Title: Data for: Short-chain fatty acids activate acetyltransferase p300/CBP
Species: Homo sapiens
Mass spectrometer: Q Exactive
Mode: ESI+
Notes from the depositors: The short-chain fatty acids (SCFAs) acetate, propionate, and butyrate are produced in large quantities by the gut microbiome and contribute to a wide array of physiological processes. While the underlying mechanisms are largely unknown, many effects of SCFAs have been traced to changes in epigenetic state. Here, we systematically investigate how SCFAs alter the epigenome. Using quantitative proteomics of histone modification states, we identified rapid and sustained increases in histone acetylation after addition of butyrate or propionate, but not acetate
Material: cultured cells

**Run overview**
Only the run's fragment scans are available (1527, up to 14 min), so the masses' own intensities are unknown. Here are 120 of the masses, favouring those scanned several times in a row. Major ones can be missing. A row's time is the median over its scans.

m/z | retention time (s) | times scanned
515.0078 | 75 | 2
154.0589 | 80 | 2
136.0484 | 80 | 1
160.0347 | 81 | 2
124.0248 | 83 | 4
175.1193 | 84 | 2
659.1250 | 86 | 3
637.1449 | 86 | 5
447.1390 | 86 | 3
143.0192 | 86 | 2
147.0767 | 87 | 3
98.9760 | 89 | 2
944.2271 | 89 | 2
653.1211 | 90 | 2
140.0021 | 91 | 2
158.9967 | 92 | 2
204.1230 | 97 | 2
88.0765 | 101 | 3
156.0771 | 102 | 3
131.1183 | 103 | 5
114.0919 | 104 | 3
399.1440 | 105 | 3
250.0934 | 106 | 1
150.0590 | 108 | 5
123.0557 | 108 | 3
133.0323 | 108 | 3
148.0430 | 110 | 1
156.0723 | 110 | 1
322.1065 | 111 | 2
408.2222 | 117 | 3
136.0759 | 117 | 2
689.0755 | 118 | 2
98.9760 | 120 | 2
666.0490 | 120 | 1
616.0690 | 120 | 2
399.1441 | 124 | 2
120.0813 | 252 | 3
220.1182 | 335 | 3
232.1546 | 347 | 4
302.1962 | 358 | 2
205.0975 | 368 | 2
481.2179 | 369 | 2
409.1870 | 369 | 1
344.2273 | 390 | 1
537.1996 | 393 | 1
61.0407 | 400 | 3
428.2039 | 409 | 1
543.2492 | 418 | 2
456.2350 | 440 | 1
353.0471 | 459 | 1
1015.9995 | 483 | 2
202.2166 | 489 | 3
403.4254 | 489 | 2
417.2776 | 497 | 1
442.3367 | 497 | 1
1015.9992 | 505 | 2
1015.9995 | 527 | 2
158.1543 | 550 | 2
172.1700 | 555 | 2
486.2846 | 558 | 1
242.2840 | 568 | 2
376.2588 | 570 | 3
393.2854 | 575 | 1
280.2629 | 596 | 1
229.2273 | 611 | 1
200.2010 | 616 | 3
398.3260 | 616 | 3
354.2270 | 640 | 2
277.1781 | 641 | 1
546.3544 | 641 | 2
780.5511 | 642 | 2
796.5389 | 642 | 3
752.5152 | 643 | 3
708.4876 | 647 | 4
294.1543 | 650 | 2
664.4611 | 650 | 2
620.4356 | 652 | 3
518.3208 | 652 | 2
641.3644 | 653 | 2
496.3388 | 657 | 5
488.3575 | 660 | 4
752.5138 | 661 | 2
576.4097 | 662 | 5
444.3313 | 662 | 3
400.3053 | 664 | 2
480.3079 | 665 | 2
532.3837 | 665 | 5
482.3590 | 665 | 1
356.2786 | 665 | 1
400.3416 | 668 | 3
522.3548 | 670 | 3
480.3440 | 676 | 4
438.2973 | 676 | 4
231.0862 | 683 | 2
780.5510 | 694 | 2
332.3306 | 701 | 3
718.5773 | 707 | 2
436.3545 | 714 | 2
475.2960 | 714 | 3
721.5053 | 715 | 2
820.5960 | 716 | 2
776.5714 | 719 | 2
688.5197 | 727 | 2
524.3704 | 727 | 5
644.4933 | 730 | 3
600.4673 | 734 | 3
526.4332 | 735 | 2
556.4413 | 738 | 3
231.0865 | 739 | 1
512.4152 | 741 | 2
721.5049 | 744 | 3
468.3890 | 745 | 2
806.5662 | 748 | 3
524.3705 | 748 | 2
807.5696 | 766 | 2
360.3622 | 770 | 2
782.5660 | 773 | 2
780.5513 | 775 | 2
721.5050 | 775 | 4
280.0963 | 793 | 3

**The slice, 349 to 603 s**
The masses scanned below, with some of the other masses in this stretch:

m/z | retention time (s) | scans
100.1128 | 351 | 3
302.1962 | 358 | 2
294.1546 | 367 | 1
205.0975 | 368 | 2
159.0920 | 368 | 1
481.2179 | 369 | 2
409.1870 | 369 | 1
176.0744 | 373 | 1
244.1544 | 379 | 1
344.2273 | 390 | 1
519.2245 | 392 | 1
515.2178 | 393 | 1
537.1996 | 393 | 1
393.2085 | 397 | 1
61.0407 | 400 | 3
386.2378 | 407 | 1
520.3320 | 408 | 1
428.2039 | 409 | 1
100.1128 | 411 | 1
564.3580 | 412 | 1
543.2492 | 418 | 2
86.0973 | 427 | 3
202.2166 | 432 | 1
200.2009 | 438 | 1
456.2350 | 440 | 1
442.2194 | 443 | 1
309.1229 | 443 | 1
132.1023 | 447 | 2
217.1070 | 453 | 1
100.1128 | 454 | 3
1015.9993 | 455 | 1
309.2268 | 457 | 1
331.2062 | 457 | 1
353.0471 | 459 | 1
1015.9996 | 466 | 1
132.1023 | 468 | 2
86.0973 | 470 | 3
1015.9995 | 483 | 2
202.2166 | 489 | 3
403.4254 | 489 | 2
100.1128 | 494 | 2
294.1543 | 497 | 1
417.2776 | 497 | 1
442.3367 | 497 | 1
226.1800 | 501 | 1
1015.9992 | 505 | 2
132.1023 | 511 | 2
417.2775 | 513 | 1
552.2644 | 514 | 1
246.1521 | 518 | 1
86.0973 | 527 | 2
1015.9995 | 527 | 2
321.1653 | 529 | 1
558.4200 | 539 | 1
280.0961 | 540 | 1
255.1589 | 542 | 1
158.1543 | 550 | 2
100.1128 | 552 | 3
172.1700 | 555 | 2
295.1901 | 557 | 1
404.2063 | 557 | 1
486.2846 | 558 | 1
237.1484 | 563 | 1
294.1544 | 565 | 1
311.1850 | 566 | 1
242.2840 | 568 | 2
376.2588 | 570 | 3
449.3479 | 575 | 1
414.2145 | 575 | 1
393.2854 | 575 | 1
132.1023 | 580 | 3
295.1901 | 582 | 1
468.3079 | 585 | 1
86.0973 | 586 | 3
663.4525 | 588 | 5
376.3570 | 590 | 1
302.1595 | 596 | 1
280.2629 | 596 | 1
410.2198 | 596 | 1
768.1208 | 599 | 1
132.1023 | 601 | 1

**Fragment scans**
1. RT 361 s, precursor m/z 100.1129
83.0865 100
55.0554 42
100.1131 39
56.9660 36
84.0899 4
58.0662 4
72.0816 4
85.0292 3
Composition C6H14N+; not identified further. Estimated probability 1.00.
Peak formulas, by exact mass: 100.1131 C6H14N+ (precursor) | 83.0865 C6H11+ (loss of NH3) | 55.0554 C4H7+ (loss of C2H7N)

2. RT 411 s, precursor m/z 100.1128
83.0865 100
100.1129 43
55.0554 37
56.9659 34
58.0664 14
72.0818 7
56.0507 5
[M+H]+ of C6H13N, probably Cyclohexylamine, NC1CCCCC1. Estimated probability 0.79.
Structure candidates for C6H13N [M+H]+, most likely first: Cyclohexylamine, NC1CCCCC1 (0.79) | something else (0.21)
Peak formulas, by exact mass: 100.1129 C6H14N+ (precursor) | 83.0865 C6H11+ (loss of NH3) | 72.0818 C4H10N+ (loss of C2H4) | 58.0664 C3H8N+ (loss of C3H6) | 56.0507 C3H6N+ (loss of C3H8) | 55.0554 C4H7+ (loss of C2H7N)

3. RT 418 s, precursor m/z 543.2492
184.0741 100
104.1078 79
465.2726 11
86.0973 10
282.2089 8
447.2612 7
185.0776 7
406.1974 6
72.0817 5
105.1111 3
Low-mass fragments fit 104.1078 C5H14NO+, 86.0973 C5H12N+. Possible markers: 104.1078 (choline).

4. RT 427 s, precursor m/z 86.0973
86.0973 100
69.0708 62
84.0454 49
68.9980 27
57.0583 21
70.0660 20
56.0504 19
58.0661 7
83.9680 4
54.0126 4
Precursor loses NH3 to 69.0708, C2H4 to 58.0661. Low-mass fragments fit 70.0660 C4H8N+, 69.0708 C5H9+, 58.0661 C3H8N+, 56.0504 C3H6N+. Possible markers: 70.0660 (proline immonium).

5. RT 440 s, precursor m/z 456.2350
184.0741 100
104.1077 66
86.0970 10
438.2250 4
Ion C19H39NO9P+, likely [M+H]+ of C19H38NO9P; structure open. Estimated probability 0.90.
Structure candidates for C19H38NO9P [M+H]+, most likely first: CCOC(=O)CCCCCCCC(=O)OCC(O)COP(=O)([O-])OCC[N+](C)(C)C (in silico) (0.13) | something else (0.87)
Peak formulas, by exact mass: 184.0741 C5H15NO4P+ | 104.1077 C5H14NO+ | 86.0970 C5H12N+

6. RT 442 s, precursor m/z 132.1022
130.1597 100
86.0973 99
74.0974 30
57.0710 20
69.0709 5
Composition C6H14NO2+; not identified further. Estimated probability 1.00.
Peak formulas, by exact mass: 86.0973 C5H12N+ (loss of CH2O2) | 74.0974 C4H12N+ (loss of C2H2O2) | 69.0709 C5H9+ (loss of CH5NO2) | 57.0710 C4H9+ (loss of C2H5NO2)

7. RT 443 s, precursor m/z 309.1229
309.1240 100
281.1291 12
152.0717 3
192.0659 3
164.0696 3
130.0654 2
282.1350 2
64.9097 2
Ion C18H17N2O3+, likely [M+H]+ of C18H16N2O3; structure open. Estimated probability 0.72.
Structure candidates for C18H16N2O3 [M+H]+, most likely first: COc1cc2c(cc1OC)C(=O)N1Cc3ccccc3C1C=N2 (0.16) | something else (0.84)
Peak formulas, by exact mass: 309.1240 C18H17N2O3+ (precursor) | 281.1291 C17H17N2O2+ (loss of CO) | 192.0659 C10H10NO3+ (loss of C8H7N) | 152.0717 C8H10NO2+ (loss of C10H7NO) | 130.0654 C9H8N+ (loss of C9H9NO3)

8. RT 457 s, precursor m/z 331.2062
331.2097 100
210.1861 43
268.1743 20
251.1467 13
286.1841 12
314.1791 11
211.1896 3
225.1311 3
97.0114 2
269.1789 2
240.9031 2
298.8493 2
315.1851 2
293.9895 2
Formula candidates: C16H31N2O3S+ 0.46.

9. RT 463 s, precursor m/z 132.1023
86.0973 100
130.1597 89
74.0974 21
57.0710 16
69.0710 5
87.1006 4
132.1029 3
[M+H]+ of C6H13NO2; a weak lead is Leucine, CC(C)CC(N)C(=O)O or something close to it. Estimated probability 0.52. Likely class: Carboxylic acids and derivatives.
Peak formulas, by exact mass: 132.1029 C6H14NO2+ (precursor) | 86.0973 C5H12N+ (loss of CH2O2) | 74.0974 C4H12N+ (loss of C2H2O2) | 69.0710 C5H9+ (loss of CH5NO2) | 57.0710 C4H9+ (loss of C2H5NO2)

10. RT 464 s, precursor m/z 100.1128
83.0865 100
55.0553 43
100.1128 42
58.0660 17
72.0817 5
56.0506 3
[M+H]+ of C6H13N, probably Cyclohexylamine, NC1CCCCC1. Estimated probability 0.72.
Structure candidates for C6H13N [M+H]+, most likely first: Cyclohexylamine, NC1CCCCC1 (0.72) | something else (0.28)
Peak formulas, by exact mass: 100.1128 C6H14N+ (precursor) | 83.0865 C6H11+ (loss of NH3) | 72.0817 C4H10N+ (loss of C2H4) | 58.0660 C3H8N+ (loss of C3H6) | 55.0553 C4H7+ (loss of C2H7N)

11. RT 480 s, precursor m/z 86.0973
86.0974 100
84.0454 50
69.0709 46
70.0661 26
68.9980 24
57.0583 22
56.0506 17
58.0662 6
Precursor loses NH3 to 69.0709, C2H4 to 58.0662. Low-mass fragments fit 70.0661 C4H8N+, 69.0709 C5H9+, 58.0662 C3H8N+, 56.0506 C3H6N+. Possible markers: 70.0661 (proline immonium).

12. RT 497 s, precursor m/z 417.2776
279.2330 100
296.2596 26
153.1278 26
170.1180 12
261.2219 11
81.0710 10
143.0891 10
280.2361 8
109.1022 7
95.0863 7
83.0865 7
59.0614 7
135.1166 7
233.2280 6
Formula candidates: C21H41N2O4S+ 0.20. Low-mass fragments fit 109.1022 C8H13+, 95.0863 C7H11+, 83.0865 C6H11+, 81.0710 C6H9+, 59.0614 C2H7N2+.

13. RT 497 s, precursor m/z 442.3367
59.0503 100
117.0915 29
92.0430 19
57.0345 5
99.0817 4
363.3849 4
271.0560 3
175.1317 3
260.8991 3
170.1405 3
[M+NH4]+ of C21H44O8, probably PPG (7), CC(O)COC(C)COC(C)COC(C)COC(C)COC(C)COC(C)CO. Estimated probability 0.82.
Structure candidates for C21H44O8 [M+NH4]+, most likely first: PPG (7), CC(O)COC(C)COC(C)COC(C)COC(C)COC(C)COC(C)CO (0.82) | CC(O)COCC(C)OCC(C)OCC(C)OCC(C)OCC(C)OCC(C)O (0.03) | something else (0.15)
Peak formulas, by exact mass: 117.0915 C6H13O2+ | 59.0503 C3H7O+ | 57.0345 C3H5O+

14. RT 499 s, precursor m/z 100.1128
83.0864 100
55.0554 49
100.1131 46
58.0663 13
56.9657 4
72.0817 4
[M+H]+ of C6H13N, probably Cyclohexylamine, NC1CCCCC1. Estimated probability 0.72.
Structure candidates for C6H13N [M+H]+, most likely first: Cyclohexylamine, NC1CCCCC1 (0.72) | something else (0.28)
Peak formulas, by exact mass: 100.1131 C6H14N+ (precursor) | 83.0864 C6H11+ (loss of NH3) | 58.0663 C3H8N+ (loss of C3H6) | 55.0554 C4H7+ (loss of C2H7N)

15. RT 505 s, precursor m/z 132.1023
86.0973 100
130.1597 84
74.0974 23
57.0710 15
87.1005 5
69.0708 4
[M+H]+ of C6H13NO2; a weak lead is Leucine, CC(C)CC(N)C(=O)O or something close to it. Estimated probability 0.52. Likely class: Carboxylic acids and derivatives.
Peak formulas, by exact mass: 86.0973 C5H12N+ (loss of CH2O2) | 74.0974 C4H12N+ (loss of C2H2O2) | 69.0708 C5H9+ (loss of CH5NO2) | 57.0710 C4H9+ (loss of C2H5NO2)

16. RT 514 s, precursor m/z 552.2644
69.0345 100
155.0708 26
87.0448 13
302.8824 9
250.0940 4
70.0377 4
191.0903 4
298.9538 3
[M+NH4]+ of C24H38O13, probably CC(O)CC(=O)OC(C)CC(=O)OC(C)CC(=O)OC(C)CC(=O)OC(C)CC(=O)OC(C)CC(=O)O. Estimated probability 0.77. Likely class: Carboxylic acids and derivatives.
Structure candidates for C24H38O13 [M+NH4]+, most likely first: CC(O)CC(=O)OC(C)CC(=O)OC(C)CC(=O)OC(C)CC(=O)OC(C)CC(=O)OC(C)CC(=O)O (0.77) | something else (0.23)
Peak formulas, by exact mass: 155.0708 C8H11O3+ | 87.0448 C4H7O2+ | 69.0345 C4H5O+

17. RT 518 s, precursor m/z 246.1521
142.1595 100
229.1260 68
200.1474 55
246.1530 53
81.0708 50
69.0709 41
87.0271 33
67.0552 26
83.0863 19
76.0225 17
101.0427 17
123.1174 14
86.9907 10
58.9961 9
[M+H]+ of C12H23NO2S, probably 2-octyl-1,3-thiazolidine-4-carboxylic acid, CCCCCCCCC1NC(C(=O)O)CS1. Estimated probability 0.70. Likely class: Carboxylic acids and derivatives.
Structure candidates for C12H23NO2S [M+H]+, most likely first: 2-octyl-1,3-thiazolidine-4-carboxylic acid, CCCCCCCCC1NC(C(=O)O)CS1 (0.70) | something else (0.30)
Peak formulas, by exact mass: 246.1530 C12H24NO2S+ (precursor) | 229.1260 C12H21O2S+ (loss of NH3) | 200.1474 C11H22NS+ (loss of CH2O2) | 142.1595 C9H20N+ (loss of C3H4O2S) | 123.1174 C9H15+ (loss of C3H9NO2S) | 101.0427 C5H9S+ (loss of C7H15NO2) | 87.0271 C4H7S+ (loss of C8H17NO2) | 86.9907 C3H3OS+ (loss of C9H21NO) | 83.0863 C6H11+ (loss of C6H13NO2S) | 81.0708 C6H9+ (loss of C6H15NO2S) | 76.0225 C2H6NS+ (loss of C10H18O2) | 69.0709 C5H9+ (loss of C7H15NO2S) | 67.0552 C5H7+ (loss of C7H17NO2S) | 58.9961 C2H3S+ (loss of C10H21NO2)

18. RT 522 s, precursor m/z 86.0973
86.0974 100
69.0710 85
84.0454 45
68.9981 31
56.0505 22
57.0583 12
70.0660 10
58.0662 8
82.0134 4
Precursor loses NH3 to 69.0710. Low-mass fragments fit 70.0660 C4H8N+, 69.0710 C5H9+, 58.0662 C3H8N+, 56.0505 C3H6N+.

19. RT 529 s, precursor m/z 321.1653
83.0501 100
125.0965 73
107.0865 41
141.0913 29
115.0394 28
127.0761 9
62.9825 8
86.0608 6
Formula candidates: C13H25N2O7+ 0.72. Top candidate: [M+H]+ of C13H24N2O7. Under C13H25N2O7+: assigned product ions: 141.0913 C8H13O2+, 127.0761 C7H11O2+, 125.0965 C8H13O+, 115.0394 C5H7O3+, 107.0865 C8H11+, 86.0608 C4H8NO+, 83.0501 C5H7O+.

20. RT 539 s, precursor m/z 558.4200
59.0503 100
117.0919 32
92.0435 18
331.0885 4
Best ion formula, uncertain: C27H60NO10+. Estimated probability 0.64.
Structure candidates for C27H56O10 [M+NH4]+, most likely first: PPG (9), CC(O)COC(C)COC(C)COC(C)COC(C)COC(C)COC(C)COC(C)COC(C)CO (0.35) | something else (0.65)
Peak formulas, by exact mass: 117.0919 C6H13O2+ | 59.0503 C3H7O+

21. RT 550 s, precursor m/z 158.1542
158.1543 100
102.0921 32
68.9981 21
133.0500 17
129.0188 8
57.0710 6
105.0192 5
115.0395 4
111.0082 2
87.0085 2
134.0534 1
Ion C9H20NO+, likely [M+H]+ of C9H19NO; structure open.

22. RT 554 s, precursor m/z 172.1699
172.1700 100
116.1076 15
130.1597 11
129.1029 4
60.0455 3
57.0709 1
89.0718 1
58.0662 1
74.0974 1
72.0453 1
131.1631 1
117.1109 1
[M+H]+ of C10H21NO; best candidate, uncertain: N,N-Dibutylacetamide, CCCCN(CCCC)C(C)=O. Estimated probability 0.70.
Structure candidates for C10H21NO [M+H]+, most likely first: N,N-Dibutylacetamide, CCCCN(CCCC)C(C)=O (0.70) | something else (0.30)
Peak formulas, by exact mass: 172.1700 C10H22NO+ (precursor) | 130.1597 C8H20N+ (loss of C2H2O) | 116.1076 C6H14NO+ (loss of C4H8) | 74.0974 C4H12N+ (loss of C6H10O) | 72.0453 C3H6NO+ (loss of C7H16) | 60.0455 C2H6NO+ (loss of C8H16) | 58.0662 C3H8N+ (loss of C7H14O) | 57.0709 C4H9+ (loss of C6H13NO)

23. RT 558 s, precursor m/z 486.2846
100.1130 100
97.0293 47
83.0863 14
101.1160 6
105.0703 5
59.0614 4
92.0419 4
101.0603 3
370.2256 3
Formula candidates: C28H40NO6+ 0.58. Under C28H40NO6+: peaks explained: 105.0703 C8H9+, 100.1130 C6H14N+, 97.0293 C5H5O2+, 83.0863 C6H11+.

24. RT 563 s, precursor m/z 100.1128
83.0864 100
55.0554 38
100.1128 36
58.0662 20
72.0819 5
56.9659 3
[M+H]+ of C6H13N, probably Cyclohexylamine, NC1CCCCC1. Estimated probability 0.71. Likely class: Organonitrogen compounds.
Structure candidates for C6H13N [M+H]+, most likely first: Cyclohexylamine, NC1CCCCC1 (0.71) | something else (0.29)
Peak formulas, by exact mass: 100.1128 C6H14N+ (precursor) | 83.0864 C6H11+ (loss of NH3) | 72.0819 C4H10N+ (loss of C2H4) | 58.0662 C3H8N+ (loss of C3H6) | 55.0554 C4H7+ (loss of C2H7N)

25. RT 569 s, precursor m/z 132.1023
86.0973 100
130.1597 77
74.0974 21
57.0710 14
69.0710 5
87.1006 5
[M+H]+ of C6H13NO2; a weak lead is Leucine, CC(C)CC(N)C(=O)O or something close to it. Estimated probability 0.52.
Peak formulas, by exact mass: 86.0973 C5H12N+ (loss of CH2O2) | 74.0974 C4H12N+ (loss of C2H2O2) | 69.0710 C5H9+ (loss of CH5NO2) | 57.0710 C4H9+ (loss of C2H5NO2)

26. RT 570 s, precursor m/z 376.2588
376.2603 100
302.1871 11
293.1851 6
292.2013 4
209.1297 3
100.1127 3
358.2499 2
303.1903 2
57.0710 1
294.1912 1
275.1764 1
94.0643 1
[M+H]+ of C21H33N3O3, probably CC(C)(C)C(=O)Nc1cc(NC(=O)C(C)(C)C)cc(NC(=O)C(C)(C)C)c1. Estimated probability 0.76. Likely class: Benzene and substituted derivatives.
Structure candidates for C21H33N3O3 [M+H]+, most likely first: CC(C)(C)C(=O)Nc1cc(NC(=O)C(C)(C)C)cc(NC(=O)C(C)(C)C)c1 (0.76) | something else (0.24)
Peak formulas, by exact mass: 376.2603 C21H34N3O3+ (precursor) | 358.2499 C21H32N3O2+ (loss of H2O) | 302.1871 C17H24N3O2+ (loss of C4H10O) | 275.1764 C16H23N2O2+ (loss of C5H11NO) | 209.1297 C11H17N2O2+ (loss of C10H17NO) | 100.1127 C6H14N+ | 57.0710 C4H9+

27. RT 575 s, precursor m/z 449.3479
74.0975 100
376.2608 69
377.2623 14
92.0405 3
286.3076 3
Formula candidates: C25H45N4O3+ 0.13. Low-mass fragments fit 74.0975 C4H12N+.

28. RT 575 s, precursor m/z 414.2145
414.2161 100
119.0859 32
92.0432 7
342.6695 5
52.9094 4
Appears at about the same time as scan 26, and the two masses fit one molecule, C21H33N3O3, as [M+H]+ there and [M+K]+ here. [M+K]+ of C21H33N3O3; best candidate, uncertain: CC(C)(C)C(=O)Nc1cc(NC(=O)C(C)(C)C)cc(NC(=O)C(C)(C)C)c1. Another ion of the same compound would help confirm this. Estimated probability 0.66.
Peak formulas, by exact mass: 414.2161 C21H33KN3O3+ (precursor) | 119.0859 C9H11+

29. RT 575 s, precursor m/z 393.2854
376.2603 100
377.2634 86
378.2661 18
Appears at about the same time as scan 26, and together they fit one molecule, C21H33N3O3, as [M+H]+ there and [M+NH4]+ here. That would make the ion C21H37N4O3+.

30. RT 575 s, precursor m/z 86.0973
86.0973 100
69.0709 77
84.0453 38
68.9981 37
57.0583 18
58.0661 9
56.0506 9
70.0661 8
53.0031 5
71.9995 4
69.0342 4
Precursor loses NH3 to 69.0709, C2H4 to 58.0661. Low-mass fragments fit 70.0661 C4H8N+, 69.0709 C5H9+, 58.0661 C3H8N+, 56.0506 C3H6N+.

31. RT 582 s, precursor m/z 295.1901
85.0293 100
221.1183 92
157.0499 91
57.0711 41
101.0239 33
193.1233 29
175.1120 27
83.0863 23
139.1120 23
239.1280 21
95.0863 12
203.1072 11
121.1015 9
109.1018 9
Best ion formula, uncertain: C17H27O4+. Estimated probability 0.65.
Peak formulas, by exact mass: 239.1280 C13H19O4+ (loss of C4H8) | 221.1183 C13H17O3+ (loss of C4H10O) | 193.1233 C12H17O2+ (loss of C5H10O2) | 175.1120 C12H15O+ (loss of C5H12O3) | 157.0499 C7H9O4+ (loss of C10H18) | 139.1120 C9H15O+ (loss of C8H12O3) | 121.1015 C9H13+ (loss of C8H14O4) | 109.1018 C8H13+ (loss of C9H14O4) | 101.0239 C4H5O3+ (loss of C13H22O) | 95.0863 C7H11+ | 85.0293 C4H5O2+ | 83.0863 C6H11+ | 57.0711 C4H9+

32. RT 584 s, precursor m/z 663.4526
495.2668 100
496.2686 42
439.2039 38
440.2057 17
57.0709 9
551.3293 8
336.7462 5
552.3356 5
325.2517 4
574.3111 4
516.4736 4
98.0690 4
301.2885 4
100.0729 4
[M+H]+ of C42H63O4P, probably Tris(2,4-di-tert-butylphenyl)phosphate, CC(C)(C)c1ccc(OP(=O)(Oc2ccc(C(C)(C)C)cc2C(C)(C)C)Oc2ccc(C(C)(C)C)cc2C(C)(C)C)c(C(C)(C)C)c1. Estimated probability 0.80.
Structure candidates for C42H63O4P [M+H]+, most likely first: Tris(2,4-di-tert-butylphenyl)phosphate, CC(C)(C)c1ccc(OP(=O)(Oc2ccc(C(C)(C)C)cc2C(C)(C)C)Oc2ccc(C(C)(C)C)cc2C(C)(C)C)c(C(C)(C)C)c1 (0.80) | something else (0.20)
Peak formulas, by exact mass: 551.3293 C34H48O4P+ (loss of C8H16) | 495.2668 C30H40O4P+ (loss of C12H24) | 439.2039 C26H32O4P+ | 325.2517 C16H38O4P+ | 57.0709 C4H9+

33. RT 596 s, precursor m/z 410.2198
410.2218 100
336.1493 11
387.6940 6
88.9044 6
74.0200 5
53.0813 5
Best ion formula, uncertain: C25H29N3NaO+.

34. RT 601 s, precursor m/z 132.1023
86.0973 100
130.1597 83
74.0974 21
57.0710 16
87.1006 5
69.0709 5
[M+H]+ of C6H13NO2; a weak lead is Leucine, CC(C)CC(N)C(=O)O or something close to it. Estimated probability 0.52.
Peak formulas, by exact mass: 86.0973 C5H12N+ (loss of CH2O2) | 74.0974 C4H12N+ (loss of C2H2O2) | 69.0709 C5H9+ (loss of CH5NO2) | 57.0710 C4H9+ (loss of C2H5NO2)

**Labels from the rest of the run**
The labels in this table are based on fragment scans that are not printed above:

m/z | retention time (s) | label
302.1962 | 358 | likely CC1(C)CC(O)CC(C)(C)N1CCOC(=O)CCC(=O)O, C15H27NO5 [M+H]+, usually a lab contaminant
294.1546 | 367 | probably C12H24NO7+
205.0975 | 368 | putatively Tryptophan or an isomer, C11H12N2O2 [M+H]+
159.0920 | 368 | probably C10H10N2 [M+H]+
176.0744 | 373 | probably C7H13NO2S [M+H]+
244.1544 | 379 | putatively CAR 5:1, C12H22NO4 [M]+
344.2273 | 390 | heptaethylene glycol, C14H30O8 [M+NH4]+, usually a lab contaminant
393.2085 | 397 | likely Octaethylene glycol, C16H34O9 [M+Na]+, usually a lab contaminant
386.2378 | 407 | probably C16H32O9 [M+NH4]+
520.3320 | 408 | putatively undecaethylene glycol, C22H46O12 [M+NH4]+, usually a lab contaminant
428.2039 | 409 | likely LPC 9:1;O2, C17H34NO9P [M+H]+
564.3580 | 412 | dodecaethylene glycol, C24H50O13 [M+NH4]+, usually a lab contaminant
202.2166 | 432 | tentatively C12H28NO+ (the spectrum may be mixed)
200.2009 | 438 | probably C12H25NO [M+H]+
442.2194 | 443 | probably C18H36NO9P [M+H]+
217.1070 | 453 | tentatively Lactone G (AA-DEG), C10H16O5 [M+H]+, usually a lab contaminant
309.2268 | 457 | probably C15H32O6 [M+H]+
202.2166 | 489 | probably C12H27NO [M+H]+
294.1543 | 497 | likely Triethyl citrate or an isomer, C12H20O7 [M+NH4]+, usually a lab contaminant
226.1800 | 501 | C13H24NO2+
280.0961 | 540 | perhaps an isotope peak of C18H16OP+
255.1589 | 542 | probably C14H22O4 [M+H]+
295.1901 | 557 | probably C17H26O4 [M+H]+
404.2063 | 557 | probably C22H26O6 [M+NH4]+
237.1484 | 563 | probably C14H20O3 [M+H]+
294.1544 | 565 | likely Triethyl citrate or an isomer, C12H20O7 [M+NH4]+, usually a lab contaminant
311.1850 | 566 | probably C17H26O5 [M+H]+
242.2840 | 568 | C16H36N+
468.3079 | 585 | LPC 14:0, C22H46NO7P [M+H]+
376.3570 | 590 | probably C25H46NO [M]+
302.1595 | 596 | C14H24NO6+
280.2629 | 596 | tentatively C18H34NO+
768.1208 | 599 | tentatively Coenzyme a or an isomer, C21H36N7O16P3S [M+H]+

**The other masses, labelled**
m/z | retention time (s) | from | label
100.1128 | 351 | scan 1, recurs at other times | C6H14N+ (perhaps background, or a peak's tail)
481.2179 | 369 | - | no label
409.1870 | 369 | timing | probably [2M+H]+ of the molecule that gives 205.0975 (putatively Tryptophan or an isomer)
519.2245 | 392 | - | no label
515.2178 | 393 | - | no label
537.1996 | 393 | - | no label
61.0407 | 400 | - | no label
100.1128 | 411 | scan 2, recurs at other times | likely Cyclohexylamine, C6H13N [M+H]+, usually a lab contaminant (perhaps background, or a peak's tail)
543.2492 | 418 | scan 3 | no label
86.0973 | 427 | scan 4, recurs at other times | no label (perhaps background, or a peak's tail)
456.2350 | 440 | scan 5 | probably C19H38NO9P [M+H]+
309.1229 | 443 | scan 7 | probably C18H16N2O3 [M+H]+
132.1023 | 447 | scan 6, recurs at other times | C6H14NO2+ (perhaps background, or a peak's tail)
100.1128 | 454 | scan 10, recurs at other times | likely Cyclohexylamine, C6H13N [M+H]+, usually a lab contaminant (perhaps background, or a peak's tail)
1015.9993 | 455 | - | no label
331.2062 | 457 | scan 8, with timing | probably [M+Na]+ of the molecule that gives 309.2268 (C15H32O6)
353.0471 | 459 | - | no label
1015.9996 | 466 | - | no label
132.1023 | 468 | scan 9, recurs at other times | tentatively Leucine or an isomer, C6H13NO2 [M+H]+ (perhaps background, or a peak's tail)
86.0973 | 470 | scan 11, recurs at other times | no label (perhaps background, or a peak's tail)
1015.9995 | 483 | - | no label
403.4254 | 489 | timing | probably [2M+H]+ of the molecule that gives 202.2166 (C12H27NO)
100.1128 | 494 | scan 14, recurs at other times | likely Cyclohexylamine, C6H13N [M+H]+, usually a lab contaminant (perhaps background, or a peak's tail)
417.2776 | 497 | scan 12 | no label
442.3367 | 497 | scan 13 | likely PPG (7), C21H44O8 [M+NH4]+, usually a lab contaminant
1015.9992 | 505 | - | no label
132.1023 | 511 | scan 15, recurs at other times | tentatively Leucine or an isomer, C6H13NO2 [M+H]+ (perhaps background, or a peak's tail)
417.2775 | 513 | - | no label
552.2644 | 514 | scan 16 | likely CC(O)CC(=O)OC(C)CC(=O)OC(C)CC(=O)OC(C)CC(=O)OC(C)CC(=O)OC(C)CC(=O)O, C24H38O13 [M+NH4]+, usually a lab contaminant
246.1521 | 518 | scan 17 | likely 2-octyl-1,3-thiazolidine-4-carboxylic acid, C12H23NO2S [M+H]+
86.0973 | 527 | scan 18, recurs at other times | no label (perhaps background, or a peak's tail)
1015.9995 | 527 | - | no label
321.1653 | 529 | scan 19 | no label
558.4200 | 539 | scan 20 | tentatively C27H60NO10+
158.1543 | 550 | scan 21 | probably C9H19NO [M+H]+
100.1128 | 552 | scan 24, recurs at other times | likely Cyclohexylamine, C6H13N [M+H]+, usually a lab contaminant (perhaps background, or a peak's tail)
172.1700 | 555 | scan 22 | tentatively N,N-Dibutylacetamide, C10H21NO [M+H]+, usually a lab contaminant
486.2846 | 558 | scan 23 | no label
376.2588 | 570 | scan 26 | likely CC(C)(C)C(=O)Nc1cc(NC(=O)C(C)(C)C)cc(NC(=O)C(C)(C)C)c1, C21H33N3O3 [M+H]+, usually a lab contaminant
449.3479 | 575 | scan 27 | no label
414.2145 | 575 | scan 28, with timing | probably [M+K]+ of the molecule that gives 376.2588 (C21H33N3O3), usually a lab contaminant
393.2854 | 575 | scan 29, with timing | probably [M+NH4]+ of the molecule that gives 376.2588 (C21H33N3O3), usually a lab contaminant
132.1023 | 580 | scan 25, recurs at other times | tentatively Leucine or an isomer, C6H13NO2 [M+H]+ (perhaps background, or a peak's tail)
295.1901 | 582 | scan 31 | tentatively C17H27O4+
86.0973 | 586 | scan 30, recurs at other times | no label (perhaps background, or a peak's tail)
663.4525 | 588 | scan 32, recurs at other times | likely Tris(2,4-di-tert-butylphenyl)phosphate, C42H63O4P [M+H]+, usually a lab contaminant (perhaps background, or a peak's tail)
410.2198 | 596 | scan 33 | tentatively C25H29N3NaO+
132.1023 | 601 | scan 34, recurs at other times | tentatively Leucine or an isomer, C6H13NO2 [M+H]+ (perhaps background, or a peak's tail)

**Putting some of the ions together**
- At 368 s, 2 masses probably come from one molecule, putatively Tryptophan or an isomer (C11H12N2O2): 205.0975 [M+H]+ and 409.1870 [2M+H]+.
- At 457 s, 2 masses probably come from one molecule, C15H32O6: 309.2268 [M+H]+ and 331.2062 [M+Na]+.
- At 489 s, 2 masses probably come from one molecule, C12H27NO: 202.2166 [M+H]+ and 403.4254 [2M+H]+.
- At 570 s, 3 masses probably come from one molecule, likely CC(C)(C)C(=O)Nc1cc(NC(=O)C(C)(C)C)cc(NC(=O)C(C)(C)C)c1 (C21H33N3O3), usually a lab contaminant: 376.2588 [M+H]+, 393.2854 [M+NH4]+ and 414.2145 [M+K]+.